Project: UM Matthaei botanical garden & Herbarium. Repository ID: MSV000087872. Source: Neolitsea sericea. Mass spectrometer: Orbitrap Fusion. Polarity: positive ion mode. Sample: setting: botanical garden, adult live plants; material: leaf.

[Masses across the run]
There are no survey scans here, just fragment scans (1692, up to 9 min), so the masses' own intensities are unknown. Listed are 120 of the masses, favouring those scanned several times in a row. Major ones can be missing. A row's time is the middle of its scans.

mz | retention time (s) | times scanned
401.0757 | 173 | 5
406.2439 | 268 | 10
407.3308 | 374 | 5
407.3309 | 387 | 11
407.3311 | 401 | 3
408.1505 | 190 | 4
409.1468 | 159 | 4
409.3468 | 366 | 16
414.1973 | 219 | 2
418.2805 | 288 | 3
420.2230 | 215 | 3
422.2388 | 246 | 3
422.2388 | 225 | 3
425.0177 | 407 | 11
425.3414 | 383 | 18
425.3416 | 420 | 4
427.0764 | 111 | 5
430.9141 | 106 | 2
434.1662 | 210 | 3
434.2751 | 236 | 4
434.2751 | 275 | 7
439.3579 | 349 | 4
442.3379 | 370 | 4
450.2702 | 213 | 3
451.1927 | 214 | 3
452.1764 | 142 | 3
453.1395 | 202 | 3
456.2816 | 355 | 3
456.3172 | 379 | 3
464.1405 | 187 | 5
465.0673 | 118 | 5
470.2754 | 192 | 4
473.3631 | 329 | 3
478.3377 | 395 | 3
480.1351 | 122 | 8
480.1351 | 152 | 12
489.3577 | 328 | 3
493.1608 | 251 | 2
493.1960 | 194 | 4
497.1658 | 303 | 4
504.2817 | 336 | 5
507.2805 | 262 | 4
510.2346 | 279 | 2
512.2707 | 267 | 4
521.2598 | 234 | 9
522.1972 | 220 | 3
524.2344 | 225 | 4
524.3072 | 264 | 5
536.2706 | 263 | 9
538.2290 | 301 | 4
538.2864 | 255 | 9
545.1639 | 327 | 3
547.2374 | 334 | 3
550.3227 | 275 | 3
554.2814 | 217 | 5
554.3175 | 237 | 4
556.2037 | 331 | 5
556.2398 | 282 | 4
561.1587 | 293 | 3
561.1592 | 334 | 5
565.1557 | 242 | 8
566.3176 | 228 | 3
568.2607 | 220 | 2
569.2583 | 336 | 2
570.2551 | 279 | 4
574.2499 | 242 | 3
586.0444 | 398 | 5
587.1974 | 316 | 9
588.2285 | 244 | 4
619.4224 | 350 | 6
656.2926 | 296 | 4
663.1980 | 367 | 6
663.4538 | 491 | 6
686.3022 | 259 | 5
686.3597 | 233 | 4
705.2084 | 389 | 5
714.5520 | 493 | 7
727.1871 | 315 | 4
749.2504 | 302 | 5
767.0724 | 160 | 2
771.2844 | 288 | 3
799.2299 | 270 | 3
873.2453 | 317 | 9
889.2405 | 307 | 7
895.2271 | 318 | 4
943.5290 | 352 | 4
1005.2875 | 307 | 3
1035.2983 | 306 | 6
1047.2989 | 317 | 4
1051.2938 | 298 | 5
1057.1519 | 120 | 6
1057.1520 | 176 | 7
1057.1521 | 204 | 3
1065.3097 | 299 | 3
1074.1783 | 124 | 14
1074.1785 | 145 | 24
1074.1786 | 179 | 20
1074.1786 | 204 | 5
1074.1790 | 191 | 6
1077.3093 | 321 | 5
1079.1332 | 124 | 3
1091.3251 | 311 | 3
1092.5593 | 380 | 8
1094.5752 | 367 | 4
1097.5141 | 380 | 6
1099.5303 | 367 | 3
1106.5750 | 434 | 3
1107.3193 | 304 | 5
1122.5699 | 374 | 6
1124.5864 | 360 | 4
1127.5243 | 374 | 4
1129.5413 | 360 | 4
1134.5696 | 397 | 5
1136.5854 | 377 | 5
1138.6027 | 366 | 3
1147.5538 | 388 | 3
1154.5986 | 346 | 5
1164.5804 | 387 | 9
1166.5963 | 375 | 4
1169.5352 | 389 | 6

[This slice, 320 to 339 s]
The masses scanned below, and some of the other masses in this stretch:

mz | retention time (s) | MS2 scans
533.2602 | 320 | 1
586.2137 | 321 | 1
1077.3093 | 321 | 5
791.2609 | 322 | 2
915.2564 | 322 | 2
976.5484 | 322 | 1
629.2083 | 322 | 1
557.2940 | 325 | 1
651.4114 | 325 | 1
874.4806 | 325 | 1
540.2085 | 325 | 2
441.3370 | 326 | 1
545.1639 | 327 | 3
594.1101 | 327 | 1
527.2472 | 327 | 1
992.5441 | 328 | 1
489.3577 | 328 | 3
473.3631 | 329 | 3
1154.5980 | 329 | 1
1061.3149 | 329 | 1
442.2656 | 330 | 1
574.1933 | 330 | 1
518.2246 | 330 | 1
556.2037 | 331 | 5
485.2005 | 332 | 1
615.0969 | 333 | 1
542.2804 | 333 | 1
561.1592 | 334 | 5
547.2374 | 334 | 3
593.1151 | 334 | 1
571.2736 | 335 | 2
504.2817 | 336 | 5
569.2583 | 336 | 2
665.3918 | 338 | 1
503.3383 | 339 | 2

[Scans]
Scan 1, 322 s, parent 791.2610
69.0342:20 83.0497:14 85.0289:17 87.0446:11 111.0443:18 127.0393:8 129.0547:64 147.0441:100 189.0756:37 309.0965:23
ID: Tentative composition C34H47O21+. Confidence 0.58.
Peak formulas, by exact mass: 309.0965 C15H17O7+ | 189.0756 C8H13O5+ | 147.0441 C9H7O2+ | 129.0547 C6H9O3+ | 127.0393 C6H7O3+ | 111.0443 C6H7O2+ | 87.0446 C4H7O2+ | 85.0289 C4H5O2+ | 83.0497 C5H7O+ | 69.0342 C4H5O+

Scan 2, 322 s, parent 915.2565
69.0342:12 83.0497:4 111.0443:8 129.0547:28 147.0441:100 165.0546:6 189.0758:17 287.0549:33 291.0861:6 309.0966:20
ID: Ion formula C43H47O22+; adduct and structure open. Confidence 0.99. Class: Flavonoids.
Peak formulas, by exact mass: 309.0966 C15H17O7+ | 291.0861 C15H15O6+ | 287.0549 C15H11O6+ | 189.0758 C8H13O5+ | 165.0546 C9H9O3+ | 147.0441 C9H7O2+ | 129.0547 C6H9O3+ | 111.0443 C6H7O2+ | 83.0497 C5H7O+ | 69.0342 C4H5O+

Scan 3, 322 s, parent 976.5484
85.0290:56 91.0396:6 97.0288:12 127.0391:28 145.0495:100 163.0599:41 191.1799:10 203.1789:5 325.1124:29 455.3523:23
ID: [M+NH4]+ of C48H78O19; a weak lead is CC1(C)CCC2(C(=O)O)CCC3(C)C(=CCC4C5(C)CCC(OC6OC(CO)C(O)C(OC7OC(CO)C(O)C(O)C7O)C6OC6OC(CO)C(O)C(O)C6O)C(C)(CO)C5CCC43C)C2C1 or something close to it. Confidence 0.52. Class: Prenol lipids.
Peak formulas, by exact mass: 455.3523 C30H47O3+ | 325.1124 C12H21O10+ | 203.1789 C15H23+ | 191.1799 C14H23+ | 163.0599 C6H11O5+ | 145.0495 C6H9O4+ | 127.0391 C6H7O3+ | 97.0288 C5H5O2+ | 91.0396 C3H7O3+ | 85.0290 C4H5O2+

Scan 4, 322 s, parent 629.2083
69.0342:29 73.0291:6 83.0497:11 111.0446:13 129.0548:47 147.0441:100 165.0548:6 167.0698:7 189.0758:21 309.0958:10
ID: Ion formula C28H37O16+; adduct and structure open. Confidence 0.95.
Peak formulas, by exact mass: 189.0758 C8H13O5+ | 167.0698 C9H11O3+ | 165.0548 C9H9O3+ | 147.0441 C9H7O2+ | 129.0548 C6H9O3+ | 111.0446 C6H7O2+ | 83.0497 C5H7O+ | 73.0291 C3H5O2+ | 69.0342 C4H5O+

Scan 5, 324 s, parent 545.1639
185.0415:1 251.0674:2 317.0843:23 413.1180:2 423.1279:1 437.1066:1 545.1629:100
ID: C25H30NaO12+; most likely C25H30O12 as [M+Na]+. No structure assigned. Confidence 1.00. Class: Benzene and substituted derivatives.
Peak formulas, by exact mass: 545.1629 C25H30NaO12+ precursor | 317.0843 C11H18NaO9+ | 251.0674 C14H12NaO3+

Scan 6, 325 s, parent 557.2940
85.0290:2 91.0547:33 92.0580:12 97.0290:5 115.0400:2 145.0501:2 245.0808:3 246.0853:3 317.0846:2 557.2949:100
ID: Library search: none. No formula scored well. Low-mass fragments fit 145.0501 C6H9O4+, 97.0290 C5H5O2+, 91.0547 C7H7+. Often a marker: 91.0547 (benzyl or tropylium); isomers are possible.

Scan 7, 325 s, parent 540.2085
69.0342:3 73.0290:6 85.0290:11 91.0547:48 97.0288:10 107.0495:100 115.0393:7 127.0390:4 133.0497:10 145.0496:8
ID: Comes out with scan 5, and the two masses fit one molecule, C25H30O12, as [M+Na]+ there and [M+NH4]+ here. That would make the ion C25H34NO12+.
Peak formulas, by exact mass: 145.0496 C6H9O4+ | 133.0497 C5H9O4+ | 127.0390 C6H7O3+ | 115.0393 C5H7O3+ | 107.0495 C7H7O+ | 97.0288 C5H5O2+ | 91.0547 C7H7+ | 85.0290 C4H5O2+ | 73.0290 C3H5O2+

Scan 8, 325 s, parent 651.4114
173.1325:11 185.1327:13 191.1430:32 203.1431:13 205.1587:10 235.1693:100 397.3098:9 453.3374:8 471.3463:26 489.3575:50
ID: Tentative composition C36H59O10+. Another ion of the same compound would help confirm this. Confidence 0.63.
Peak formulas, by exact mass: 489.3575 C30H49O5+ | 471.3463 C30H47O4+ | 453.3374 C30H45O3+ | 397.3098 C27H41O2+ | 235.1693 C15H23O2+ | 205.1587 C14H21O+ | 203.1431 C14H19O+ | 191.1430 C13H19O+ | 185.1327 C14H17+ | 173.1325 C13H17+

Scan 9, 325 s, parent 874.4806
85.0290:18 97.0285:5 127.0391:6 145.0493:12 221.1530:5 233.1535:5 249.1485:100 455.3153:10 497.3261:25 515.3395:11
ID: C43H72NO17+; most likely C43H68O17 as [M+NH4]+. No structure assigned. Confidence 0.82.
Peak formulas, by exact mass: 497.3261 C31H45O5+ | 455.3153 C29H43O4+ | 249.1485 C15H21O3+ | 233.1535 C15H21O2+ | 221.1530 C14H21O2+ | 145.0493 C6H9O4+ | 127.0391 C6H7O3+ | 97.0285 C5H5O2+ | 85.0290 C4H5O2+

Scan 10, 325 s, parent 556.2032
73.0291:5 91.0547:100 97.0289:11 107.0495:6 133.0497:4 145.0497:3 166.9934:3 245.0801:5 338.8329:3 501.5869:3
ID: C25H34NO13+; most likely C25H30O13 as [M+NH4]+. No structure assigned. Confidence 0.96.
Peak formulas, by exact mass: 245.0801 C14H13O4+ | 107.0495 C7H7O+ | 97.0289 C5H5O2+ | 91.0547 C7H7+ | 73.0291 C3H5O2+
Chance of each structure for C25H30O13 [M+NH4]+: O=C(OCc1ccccc1)c1cc(O)ccc1OC1OC(COC2OCC(O)C(O)C2O)C(O)C(O)C1O (in silico) 0.08 | O=C(OCc1ccccc1)c1c(O)cccc1OC1OC(COC2OCC(O)C(O)C2O)C(O)C(O)C1O (in silico) 0.05 | O=C(OCc1ccccc1)c1ccc(OC2OC(COC3OCC(O)C(O)C3O)C(O)C(O)C2O)cc1O 0.04 | not listed 0.83

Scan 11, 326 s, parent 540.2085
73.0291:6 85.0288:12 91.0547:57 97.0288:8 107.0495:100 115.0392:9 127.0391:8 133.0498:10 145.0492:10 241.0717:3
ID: Comes out with scan 5, and together they fit one molecule, C25H30O12, as [M+Na]+ there and [M+NH4]+ here. So this ion is probably C25H34NO12+.
Peak formulas, by exact mass: 145.0492 C6H9O4+ | 133.0498 C5H9O4+ | 127.0391 C6H7O3+ | 115.0392 C5H7O3+ | 107.0495 C7H7O+ | 97.0288 C5H5O2+ | 91.0547 C7H7+ | 85.0288 C4H5O2+ | 73.0291 C3H5O2+

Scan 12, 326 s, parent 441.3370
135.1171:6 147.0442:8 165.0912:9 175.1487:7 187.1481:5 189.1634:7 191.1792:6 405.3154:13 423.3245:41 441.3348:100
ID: Ion formula C29H45O3+; adduct and structure open. Confidence 1.00.
Peak formulas, by exact mass: 441.3348 C29H45O3+ precursor | 405.3154 C29H41O+ loss of 2 H2O | 191.1792 C14H23+ | 189.1634 C14H21+ | 187.1481 C14H19+ | 175.1487 C13H19+ | 165.0912 C10H13O2+ | 147.0442 C9H7O2+ | 135.1171 C10H15+
Chance of each structure for C29H44O3 [M+H]+: CC(C)C1=C2C3CCC4C(C)(CCC5C(C)(C)C(O)CCC54C)C3CCC2(C=O)CC1=O 0.25 | CC1CC2C3=CC(=O)C4C5(C)CCC(O)C(C)(C)C5CCC4(C)C3(C)CCC2(C)CC1=O 0.09 | CC12CC(C(=O)O)C3C(C1)C1=CCC4C5(C)CCC(O)C(C)(C)C5CCC4(C)C1(C)CC32 0.08 | Akebonic Acid, C=C1CCC2(C(=O)O)CCC3(C)C(=CCC4C5(C)CCC(O)C(C)(C)C5CCC43C)C2C1 0.07 | not listed 0.51

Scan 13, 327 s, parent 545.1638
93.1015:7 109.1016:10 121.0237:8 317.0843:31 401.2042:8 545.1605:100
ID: Ion formula C25H30NaO12+; adduct and structure open. Confidence 0.93.
Peak formulas, by exact mass: 545.1605 C25H30NaO12+ precursor | 317.0843 C11H18NaO9+ | 109.1016 C8H13+
Chance of each structure for C25H30O12 [M+Na]+: Lysidiside l, Oc1ccc(C=Cc2cc(O)cc(OC3OC(COC4OCC(O)C(O)C4O)C(O)C(O)C3O)c2)cc1 0.14 | Lysidiside m, OCC1OC(OC2C(Oc3cc(O)cc(C=Cc4ccc(O)cc4)c3)OCC(O)C2O)C(O)C(O)C1O 0.05 | O=C(OC1C(O)C(COC2OCC(O)C(O)C2O)OC(OCc2ccccc2)C1O)c1ccc(O)cc1 0.05 | not listed 0.76

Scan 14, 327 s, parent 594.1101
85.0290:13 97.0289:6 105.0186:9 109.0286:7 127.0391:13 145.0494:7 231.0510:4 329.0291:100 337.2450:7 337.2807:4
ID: Tentative composition C25H24NO16+. Confidence 0.72.
Peak formulas, by exact mass: 329.0291 C16H9O8+ | 145.0494 C6H9O4+ | 127.0391 C6H7O3+ | 109.0286 C6H5O2+ | 105.0186 C3H5O4+ | 97.0289 C5H5O2+ | 85.0290 C4H5O2+

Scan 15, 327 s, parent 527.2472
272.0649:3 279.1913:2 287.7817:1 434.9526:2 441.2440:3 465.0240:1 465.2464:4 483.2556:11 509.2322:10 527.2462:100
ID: Tentative composition C24H40NaO11+. A better scan would help confirm this.

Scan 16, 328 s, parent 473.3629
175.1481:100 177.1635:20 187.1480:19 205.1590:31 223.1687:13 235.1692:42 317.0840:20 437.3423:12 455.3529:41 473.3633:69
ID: Ion formula C30H49O4+; adduct and structure open. Confidence 1.00. Class: Prenol lipids.
Peak formulas, by exact mass: 473.3633 C30H49O4+ precursor | 455.3529 C30H47O3+ loss of H2O | 437.3423 C30H45O2+ loss of 2 H2O | 235.1692 C15H23O2+ | 223.1687 C14H23O2+ | 205.1590 C14H21O+ | 187.1480 C14H19+ | 177.1635 C13H21+ | 175.1481 C13H19+

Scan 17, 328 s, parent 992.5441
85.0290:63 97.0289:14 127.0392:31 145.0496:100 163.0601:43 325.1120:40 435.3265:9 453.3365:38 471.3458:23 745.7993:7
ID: C48H82NO20+; most likely C48H78O20 as [M+NH4]+. No structure assigned. Confidence 0.97. Class: Prenol lipids.
Peak formulas, by exact mass: 471.3458 C30H47O4+ | 453.3365 C30H45O3+ | 435.3265 C30H43O2+ | 163.0601 C6H11O5+ | 145.0496 C6H9O4+ | 127.0392 C6H7O3+ | 97.0289 C5H5O2+ | 85.0290 C4H5O2+

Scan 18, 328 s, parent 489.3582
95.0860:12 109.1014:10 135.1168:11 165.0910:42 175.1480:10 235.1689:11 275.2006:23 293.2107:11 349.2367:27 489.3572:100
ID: Ion formula C30H49O5+; adduct and structure open. Confidence 0.99.
Peak formulas, by exact mass: 489.3572 C30H49O5+ precursor | 349.2367 C21H33O4+ | 293.2107 C18H29O3+ | 275.2006 C18H27O2+ | 235.1689 C15H23O2+ | 175.1480 C13H19+ | 165.0910 C10H13O2+ | 135.1168 C10H15+ | 109.1014 C8H13+ | 95.0860 C7H11+

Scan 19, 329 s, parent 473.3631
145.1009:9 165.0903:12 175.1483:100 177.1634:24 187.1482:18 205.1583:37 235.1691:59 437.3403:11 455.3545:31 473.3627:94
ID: Ion formula C30H49O4+; adduct and structure open. Confidence 1.00. Class: Prenol lipids.
Peak formulas, by exact mass: 473.3627 C30H49O4+ precursor | 235.1691 C15H23O2+ | 205.1583 C14H21O+ | 187.1482 C14H19+ | 177.1634 C13H21+ | 175.1483 C13H19+ | 165.0903 C10H13O2+ | 145.1009 C11H13+

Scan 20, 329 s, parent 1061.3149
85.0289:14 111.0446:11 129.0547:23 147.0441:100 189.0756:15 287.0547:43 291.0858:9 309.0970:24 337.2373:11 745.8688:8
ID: C49H57O26+; most likely C49H56O26 as [M+H]+. No structure assigned. Confidence 0.85. Class: Flavonoids.
Peak formulas, by exact mass: 337.2373 C20H33O4+ | 309.0970 C15H17O7+ | 291.0858 C15H15O6+ | 287.0547 C15H11O6+ | 189.0756 C8H13O5+ | 147.0441 C9H7O2+ | 129.0547 C6H9O3+ | 111.0446 C6H7O2+ | 85.0289 C4H5O2+
Chance of each structure for C49H56O26 [M+H]+: CC(=O)OC1C(C)OC(Oc2cc(O)c3c(=O)c(OC4OC(COC5OC(C)C(O)C(OC6OCC(O)C(O)C6O)C5OC(=O)C=Cc5ccc(O)cc5)C(O)C(O)C4O)c(-c4ccc(O)cc4)oc3c2)C(O)C1O 0.07 | CC1OC(OCC2OC(Oc3c(-c4ccc(O)cc4)oc4cc(OC5OC(C)C(O)C(OC6OC(C(=O)O)C(O)C(O)C6O)C5O)cc(O)c4c3=O)C(O)C(OC(=O)C=Cc3ccc(O)cc3)C2O)C(O)C(O)C1C (in silico) 0.04 | CC(=O)OC1C(C)OC(Oc2cc(O)c3c(=O)c(OC4OC(COC5OC(C)C(OC(=O)C=Cc6ccc(O)cc6)C(OC6OCC(O)C(O)C6O)C5O)C(O)C(O)C4O)c(-c4ccc(O)cc4)oc3c2)C(O)C1O 0.04 | not listed 0.85

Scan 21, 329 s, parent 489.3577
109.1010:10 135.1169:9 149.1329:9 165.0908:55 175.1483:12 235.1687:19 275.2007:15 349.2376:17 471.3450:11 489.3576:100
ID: Ion formula C30H49O5+; adduct and structure open. Confidence 0.99.
Peak formulas, by exact mass: 489.3576 C30H49O5+ precursor | 349.2376 C21H33O4+ | 275.2007 C18H27O2+ | 235.1687 C15H23O2+ | 175.1483 C13H19+ | 165.0908 C10H13O2+ | 149.1329 C11H17+ | 135.1169 C10H15+ | 109.1010 C8H13+

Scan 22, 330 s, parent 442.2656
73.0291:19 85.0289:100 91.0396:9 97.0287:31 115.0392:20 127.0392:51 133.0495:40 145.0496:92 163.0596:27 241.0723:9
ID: Putatively 2-octoxy-6-[[(2S,3R,4S,5R)-3,4,5-trihydroxyoxan-2-yl]oxymethyl]oxane-3,4,5-triol (C19H36O10, [M+NH4]+): CCCCCCCCOC1OC(COC2OCC(O)C(O)C2O)C(O)C(O)C1O Isomers are not excluded. Belongs to Fatty Acyls.
Peak formulas, by exact mass: 163.0596 C6H11O5+ | 145.0496 C6H9O4+ | 133.0495 C5H9O4+ | 127.0392 C6H7O3+ | 115.0392 C5H7O3+ | 97.0287 C5H5O2+ | 91.0396 C3H7O3+ | 85.0289 C4H5O2+ | 73.0291 C3H5O2+

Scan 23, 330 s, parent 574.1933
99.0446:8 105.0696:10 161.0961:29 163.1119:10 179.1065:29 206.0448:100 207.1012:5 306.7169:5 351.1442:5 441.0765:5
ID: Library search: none. Ranked ion formulas (unconfirmed): C28H32NO12+ 0.36. Low-mass fragments fit 163.1119 C11H15O+, 105.0696 C8H9+, 99.0446 C5H7O2+.

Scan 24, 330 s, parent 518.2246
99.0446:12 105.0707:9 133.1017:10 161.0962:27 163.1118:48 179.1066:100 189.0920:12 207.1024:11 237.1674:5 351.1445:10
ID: C23H36NO12+; most likely C23H32O12 as [M+NH4]+. No structure assigned. A better scan would help confirm this. Confidence 0.75.
Peak formulas, by exact mass: 351.1445 C18H23O7+ | 207.1024 C12H15O3+ | 189.0920 C12H13O2+ | 179.1066 C11H15O2+ | 163.1118 C11H15O+ | 161.0962 C11H13O+ | 133.1017 C10H13+ | 105.0707 C8H9+ | 99.0446 C5H7O2+
Chance of each structure for C23H32O12 [M+NH4]+: C=CCc1cc(OC)c(OC2OC(COC(=O)CC(C)(O)CC(=O)O)C(O)C(O)C2O)c(OC)c1 (in silico) 0.16 | not listed 0.84

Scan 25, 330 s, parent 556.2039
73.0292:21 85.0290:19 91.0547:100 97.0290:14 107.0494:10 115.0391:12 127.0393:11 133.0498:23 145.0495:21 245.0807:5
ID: C25H34NO13+; most likely C25H30O13 as [M+NH4]+. No structure assigned. Confidence 0.98.
Peak formulas, by exact mass: 245.0807 C14H13O4+ | 145.0495 C6H9O4+ | 133.0498 C5H9O4+ | 127.0393 C6H7O3+ | 115.0391 C5H7O3+ | 107.0494 C7H7O+ | 97.0290 C5H5O2+ | 91.0547 C7H7+ | 85.0290 C4H5O2+ | 73.0292 C3H5O2+
Chance of each structure for C25H30O13 [M+NH4]+: O=C(OCc1ccccc1)c1cc(O)ccc1OC1OC(COC2OCC(O)C(O)C2O)C(O)C(O)C1O (in silico) 0.08 | O=C(OCc1ccccc1)c1c(O)cccc1OC1OC(COC2OCC(O)C(O)C2O)C(O)C(O)C1O (in silico) 0.05 | O=C(OCc1ccccc1)c1ccc(OC2OC(COC3OCC(O)C(O)C3O)C(O)C(O)C2O)cc1O 0.04 | not listed 0.83

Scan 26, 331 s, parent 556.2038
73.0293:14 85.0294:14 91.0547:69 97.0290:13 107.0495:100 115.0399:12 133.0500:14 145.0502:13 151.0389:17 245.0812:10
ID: C25H34NO13+; most likely C25H30O13 as [M+NH4]+. No structure assigned. Confidence 0.92.
Peak formulas, by exact mass: 245.0812 C14H13O4+ | 151.0389 C8H7O3+ | 145.0502 C6H9O4+ | 133.0500 C5H9O4+ | 115.0399 C5H7O3+ | 107.0495 C7H7O+ | 97.0290 C5H5O2+ | 91.0547 C7H7+ | 85.0294 C4H5O2+ | 73.0293 C3H5O2+
Chance of each structure for C25H30O13 [M+NH4]+: O=C(OCc1ccccc1)c1cc(O)ccc1OC1OC(COC2OCC(O)C(O)C2O)C(O)C(O)C1O (in silico) 0.08 | O=C(OCc1ccccc1)c1c(O)cccc1OC1OC(COC2OCC(O)C(O)C2O)C(O)C(O)C1O (in silico) 0.05 | O=C(OCc1ccccc1)c1ccc(OC2OC(COC3OCC(O)C(O)C3O)C(O)C(O)C2O)cc1O 0.04 | not listed 0.83

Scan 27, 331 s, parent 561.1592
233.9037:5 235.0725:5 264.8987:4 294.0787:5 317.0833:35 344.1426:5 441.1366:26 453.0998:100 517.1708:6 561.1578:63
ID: Elutes with scan 10, and the two masses fit one molecule, C25H30O13, as [M+NH4]+ there and [M+Na]+ here. That would make the ion C25H30NaO13+.
Peak formulas, by exact mass: 561.1578 C25H30NaO13+ precursor | 453.0998 C18H22NaO12+ | 441.1366 C18H26NaO11+ | 235.0725 C14H12NaO2+

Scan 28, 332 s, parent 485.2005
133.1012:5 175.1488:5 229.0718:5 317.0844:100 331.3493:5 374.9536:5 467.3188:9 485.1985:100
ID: Tentative composition C21H34NaO11+. A better scan would help confirm this. Confidence 0.83.
Peak formulas, by exact mass: 485.1985 C21H34NaO11+ precursor | 317.0844 C11H18NaO9+ | 229.0718 C10H13O6+ | 175.1488 C13H19+ | 133.1012 C10H13+

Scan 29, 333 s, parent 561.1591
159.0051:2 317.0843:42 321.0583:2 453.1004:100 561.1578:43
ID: Appears at about the same time as scan 10, and together they fit one molecule, C25H30O13, as [M+NH4]+ there and [M+Na]+ here. That would make the ion C25H30NaO13+.
Peak formulas, by exact mass: 561.1578 C25H30NaO13+ precursor | 453.1004 C18H22NaO12+ | 317.0843 C11H18NaO9+

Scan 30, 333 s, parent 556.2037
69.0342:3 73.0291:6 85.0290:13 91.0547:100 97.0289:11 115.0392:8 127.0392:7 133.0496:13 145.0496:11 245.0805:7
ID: C25H34NO13+; most likely C25H30O13 as [M+NH4]+. No structure assigned. Confidence 1.00.
Peak formulas, by exact mass: 245.0805 C14H13O4+ | 145.0496 C6H9O4+ | 133.0496 C5H9O4+ | 127.0392 C6H7O3+ | 115.0392 C5H7O3+ | 97.0289 C5H5O2+ | 91.0547 C7H7+ | 85.0290 C4H5O2+ | 73.0291 C3H5O2+
Chance of each structure for C25H30O13 [M+NH4]+: O=C(OCc1ccccc1)c1cc(O)ccc1OC1OC(COC2OCC(O)C(O)C2O)C(O)C(O)C1O (in silico) 0.08 | O=C(OCc1ccccc1)c1c(O)cccc1OC1OC(COC2OCC(O)C(O)C2O)C(O)C(O)C1O (in silico) 0.05 | O=C(OCc1ccccc1)c1ccc(OC2OC(COC3OCC(O)C(O)C3O)C(O)C(O)C2O)cc1O 0.04 | not listed 0.83

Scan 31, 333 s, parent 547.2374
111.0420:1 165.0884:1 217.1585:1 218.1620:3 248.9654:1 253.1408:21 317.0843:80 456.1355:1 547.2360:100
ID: C23H40NaO13+; most likely C23H40O13 as [M+Na]+. No structure assigned. Another ion of the same compound would help confirm this. Confidence 0.91.
Peak formulas, by exact mass: 547.2360 C23H40NaO13+ precursor | 317.0843 C11H18NaO9+ | 253.1408 C12H22NaO4+

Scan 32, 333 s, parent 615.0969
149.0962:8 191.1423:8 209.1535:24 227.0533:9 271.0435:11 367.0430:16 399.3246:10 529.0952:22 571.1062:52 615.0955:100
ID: C26H24NaO16+; most likely C26H24O16 as [M+Na]+. No structure assigned. Confidence 0.91.
Peak formulas, by exact mass: 615.0955 C26H24NaO16+ precursor | 571.1062 C25H24NaO14+ loss of CO2 | 529.0952 C23H22NaO13+ loss of C3H2O3 | 367.0430 C17H12NaO8+ | 271.0435 C9H12NaO8+ | 227.0533 C8H12NaO6+ | 149.0962 C10H13O+

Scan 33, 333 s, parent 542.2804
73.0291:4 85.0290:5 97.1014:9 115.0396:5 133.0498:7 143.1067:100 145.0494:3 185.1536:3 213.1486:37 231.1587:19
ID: Comes out with scan 31, and the two masses fit one molecule, C23H40O13, as [M+Na]+ there and [M+NH4]+ here. So this ion is probably C23H44NO13+.
Peak formulas, by exact mass: 231.1587 C12H23O4+ | 213.1486 C12H21O3+ | 143.1067 C8H15O2+ | 133.0498 C5H9O4+ | 115.0396 C5H7O3+ | 97.1014 C7H13+ | 85.0290 C4H5O2+

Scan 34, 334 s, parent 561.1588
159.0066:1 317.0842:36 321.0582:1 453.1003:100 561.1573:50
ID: Appears at about the same time as scan 10, and the two masses fit one molecule, C25H30O13, as [M+NH4]+ there and [M+Na]+ here. That would make the ion C25H30NaO13+.
Peak formulas, by exact mass: 561.1573 C25H30NaO13+ precursor | 453.1003 C18H22NaO12+ | 317.0842 C11H18NaO9+

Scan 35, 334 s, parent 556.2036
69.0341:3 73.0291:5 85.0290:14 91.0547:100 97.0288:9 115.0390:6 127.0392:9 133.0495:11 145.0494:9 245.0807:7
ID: C25H34NO13+; most likely C25H30O13 as [M+NH4]+. No structure assigned. Confidence 1.00.
Peak formulas, by exact mass: 245.0807 C14H13O4+ | 145.0494 C6H9O4+ | 133.0495 C5H9O4+ | 127.0392 C6H7O3+ | 115.0390 C5H7O3+ | 97.0288 C5H5O2+ | 91.0547 C7H7+ | 85.0290 C4H5O2+ | 73.0291 C3H5O2+
Chance of each structure for C25H30O13 [M+NH4]+: O=C(OCc1ccccc1)c1cc(O)ccc1OC1OC(COC2OCC(O)C(O)C2O)C(O)C(O)C1O (in silico) 0.08 | O=C(OCc1ccccc1)c1c(O)cccc1OC1OC(COC2OCC(O)C(O)C2O)C(O)C(O)C1O (in silico) 0.05 | O=C(OCc1ccccc1)c1ccc(OC2OC(COC3OCC(O)C(O)C3O)C(O)C(O)C2O)cc1O 0.04 | not listed 0.83

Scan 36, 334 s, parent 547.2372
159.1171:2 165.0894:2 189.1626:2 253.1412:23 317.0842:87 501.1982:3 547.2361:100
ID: C23H40NaO13+; most likely C23H40O13 as [M+Na]+. No structure assigned. Another ion of the same compound would help confirm this. Confidence 0.92.
Peak formulas, by exact mass: 547.2361 C23H40NaO13+ precursor | 317.0842 C11H18NaO9+ | 253.1412 C12H22NaO4+

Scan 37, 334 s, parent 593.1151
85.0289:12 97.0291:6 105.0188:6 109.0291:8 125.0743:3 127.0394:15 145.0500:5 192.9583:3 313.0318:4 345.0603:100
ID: Appears at about the same time as scan 32, and together they fit one molecule, C26H24O16, as [M+Na]+ there and [M+H]+ here. That would make the ion C26H25O16+.
Peak formulas, by exact mass: 345.0603 C17H13O8+ | 145.0500 C6H9O4+ | 127.0394 C6H7O3+ | 109.0291 C6H5O2+ | 105.0188 C3H5O4+ | 97.0291 C5H5O2+ | 85.0289 C4H5O2+

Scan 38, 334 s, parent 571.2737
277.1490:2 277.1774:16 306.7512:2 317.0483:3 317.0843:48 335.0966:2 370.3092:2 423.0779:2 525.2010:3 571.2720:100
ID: Tentative composition C26H44NaO12+. Confidence 0.79.
Peak formulas, by exact mass: 571.2720 C26H44NaO12+ precursor | 335.0966 C13H19O10+ | 317.0843 C11H18NaO9+ | 317.0483 C10H14NaO10+ | 277.1774 C15H26NaO3+

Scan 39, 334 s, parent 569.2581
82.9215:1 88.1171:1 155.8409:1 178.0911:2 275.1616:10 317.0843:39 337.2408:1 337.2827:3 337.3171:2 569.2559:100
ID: Tentative composition C26H42NaO12+. Confidence 0.51.
Peak formulas, by exact mass: 569.2559 C26H42NaO12+ precursor | 317.0843 C11H18NaO9+ | 275.1616 C15H24NaO3+

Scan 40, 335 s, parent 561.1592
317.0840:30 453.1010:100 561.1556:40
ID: Appears at about the same time as scan 10, and the two masses fit one molecule, C25H30O13, as [M+NH4]+ there and [M+Na]+ here. The ion is then C25H30NaO13+.
Peak formulas, by exact mass: 561.1556 C25H30NaO13+ precursor | 453.1010 C18H22NaO12+ | 317.0840 C11H18NaO9+

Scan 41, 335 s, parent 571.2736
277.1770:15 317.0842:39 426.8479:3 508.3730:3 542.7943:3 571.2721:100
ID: Ion formula C26H44NaO12+; adduct and structure open. Confidence 0.90. Class: Prenol lipids.
Peak formulas, by exact mass: 571.2721 C26H44NaO12+ precursor | 317.0842 C11H18NaO9+ | 277.1770 C15H26NaO3+

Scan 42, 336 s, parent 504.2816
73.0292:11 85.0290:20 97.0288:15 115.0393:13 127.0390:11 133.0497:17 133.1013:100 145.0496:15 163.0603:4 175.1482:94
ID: C24H42NO10+; most likely C24H38O10 as [M+NH4]+. No structure assigned. Confidence 0.90. Class: Prenol lipids. A better scan would help confirm this.
Peak formulas, by exact mass: 175.1482 C13H19+ | 163.0603 C6H11O5+ | 145.0496 C6H9O4+ | 133.1013 C10H13+ | 133.0497 C5H9O4+ | 127.0390 C6H7O3+ | 115.0393 C5H7O3+ | 97.0288 C5H5O2+ | 85.0290 C4H5O2+ | 73.0292 C3H5O2+

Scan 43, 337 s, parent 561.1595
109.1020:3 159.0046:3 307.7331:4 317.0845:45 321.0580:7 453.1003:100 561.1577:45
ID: Comes out with scan 10, and the two masses fit one molecule, C25H30O13, as [M+NH4]+ there and [M+Na]+ here. That would make the ion C25H30NaO13+.
Peak formulas, by exact mass: 561.1577 C25H30NaO13+ precursor | 453.1003 C18H22NaO12+ | 321.0580 C13H14NaO8+ | 317.0845 C11H18NaO9+

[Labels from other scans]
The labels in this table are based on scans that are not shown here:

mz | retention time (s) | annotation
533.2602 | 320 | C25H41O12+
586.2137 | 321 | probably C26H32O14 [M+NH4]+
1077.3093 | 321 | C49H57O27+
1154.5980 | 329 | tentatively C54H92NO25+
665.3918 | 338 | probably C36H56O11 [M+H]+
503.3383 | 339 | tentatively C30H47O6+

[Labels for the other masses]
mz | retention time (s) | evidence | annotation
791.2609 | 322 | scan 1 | tentatively C34H47O21+
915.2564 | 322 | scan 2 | C43H47O22+
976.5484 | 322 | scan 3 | tentatively CC1(C)CCC2(C(=O)O)CCC3(C)C(=CCC4C5(C)CCC(OC6OC(CO)C(O)C(OC7OC(CO)C(O)C(O)C7O)C6OC6OC(CO)C(O)C(O)C6O)C(C)(CO)C5CCC43C)C2C1 or an isomer, C48H78O19 [M+NH4]+
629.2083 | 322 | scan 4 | C28H37O16+
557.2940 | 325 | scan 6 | unlabelled
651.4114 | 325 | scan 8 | tentatively C36H59O10+
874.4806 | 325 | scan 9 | probably C43H68O17 [M+NH4]+
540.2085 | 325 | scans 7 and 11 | probably C25H30O12 [M+NH4]+
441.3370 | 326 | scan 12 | C29H45O3+
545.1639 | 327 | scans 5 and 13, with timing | probably C25H30O12 [M+Na]+, though it may just be [M+2Na-H]+ of the molecule that gives 518.2246 (C23H32O12)
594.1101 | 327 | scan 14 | tentatively C25H24NO16+
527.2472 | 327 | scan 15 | tentatively C24H40NaO11+
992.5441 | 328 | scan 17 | probably C48H78O20 [M+NH4]+
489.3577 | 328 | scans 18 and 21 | C30H49O5+
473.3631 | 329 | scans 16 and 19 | C30H49O4+
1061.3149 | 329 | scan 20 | probably C49H56O26 [M+H]+
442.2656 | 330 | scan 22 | putatively 2-octoxy-6-[[(2S,3R,4S,5R)-3,4,5-trihydroxyoxan-2-yl]oxymethyl]oxane-3,4,5-triol or an isomer, C19H36O10 [M+NH4]+
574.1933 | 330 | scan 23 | unlabelled
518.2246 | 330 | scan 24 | probably C23H32O12 [M+NH4]+
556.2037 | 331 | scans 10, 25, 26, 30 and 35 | probably C25H30O13 [M+NH4]+
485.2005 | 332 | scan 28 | tentatively C21H34NaO11+
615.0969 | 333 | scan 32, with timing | probably [M+Na]+ of the molecule that gives 593.1151 (C26H24O16)
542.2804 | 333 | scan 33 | probably C23H40O13 [M+NH4]+
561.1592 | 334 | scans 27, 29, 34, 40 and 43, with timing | probably [M+Na]+ of the molecule that gives 556.2037 (C25H30O13)
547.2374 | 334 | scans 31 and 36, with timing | probably [M+Na]+ of the molecule that gives 542.2804 (C23H40O13)
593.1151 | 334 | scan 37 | probably C26H24O16 [M+H]+
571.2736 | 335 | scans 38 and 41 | tentatively C26H44NaO12+
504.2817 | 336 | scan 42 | probably C24H38O10 [M+NH4]+
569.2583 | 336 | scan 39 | tentatively C26H42NaO12+

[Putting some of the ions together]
- At 331 s, 2 masses probably come from one molecule, C25H30O13: 556.2037 [M+NH4]+ and 561.1592 [M+Na]+.
- At 333 s, 2 masses probably come from one molecule, C23H40O13: 542.2804 [M+NH4]+ and 547.2374 [M+Na]+.
- At 334 s, 2 masses probably come from one molecule, C26H24O16: 593.1151 [M+H]+ and 615.0969 [M+Na]+.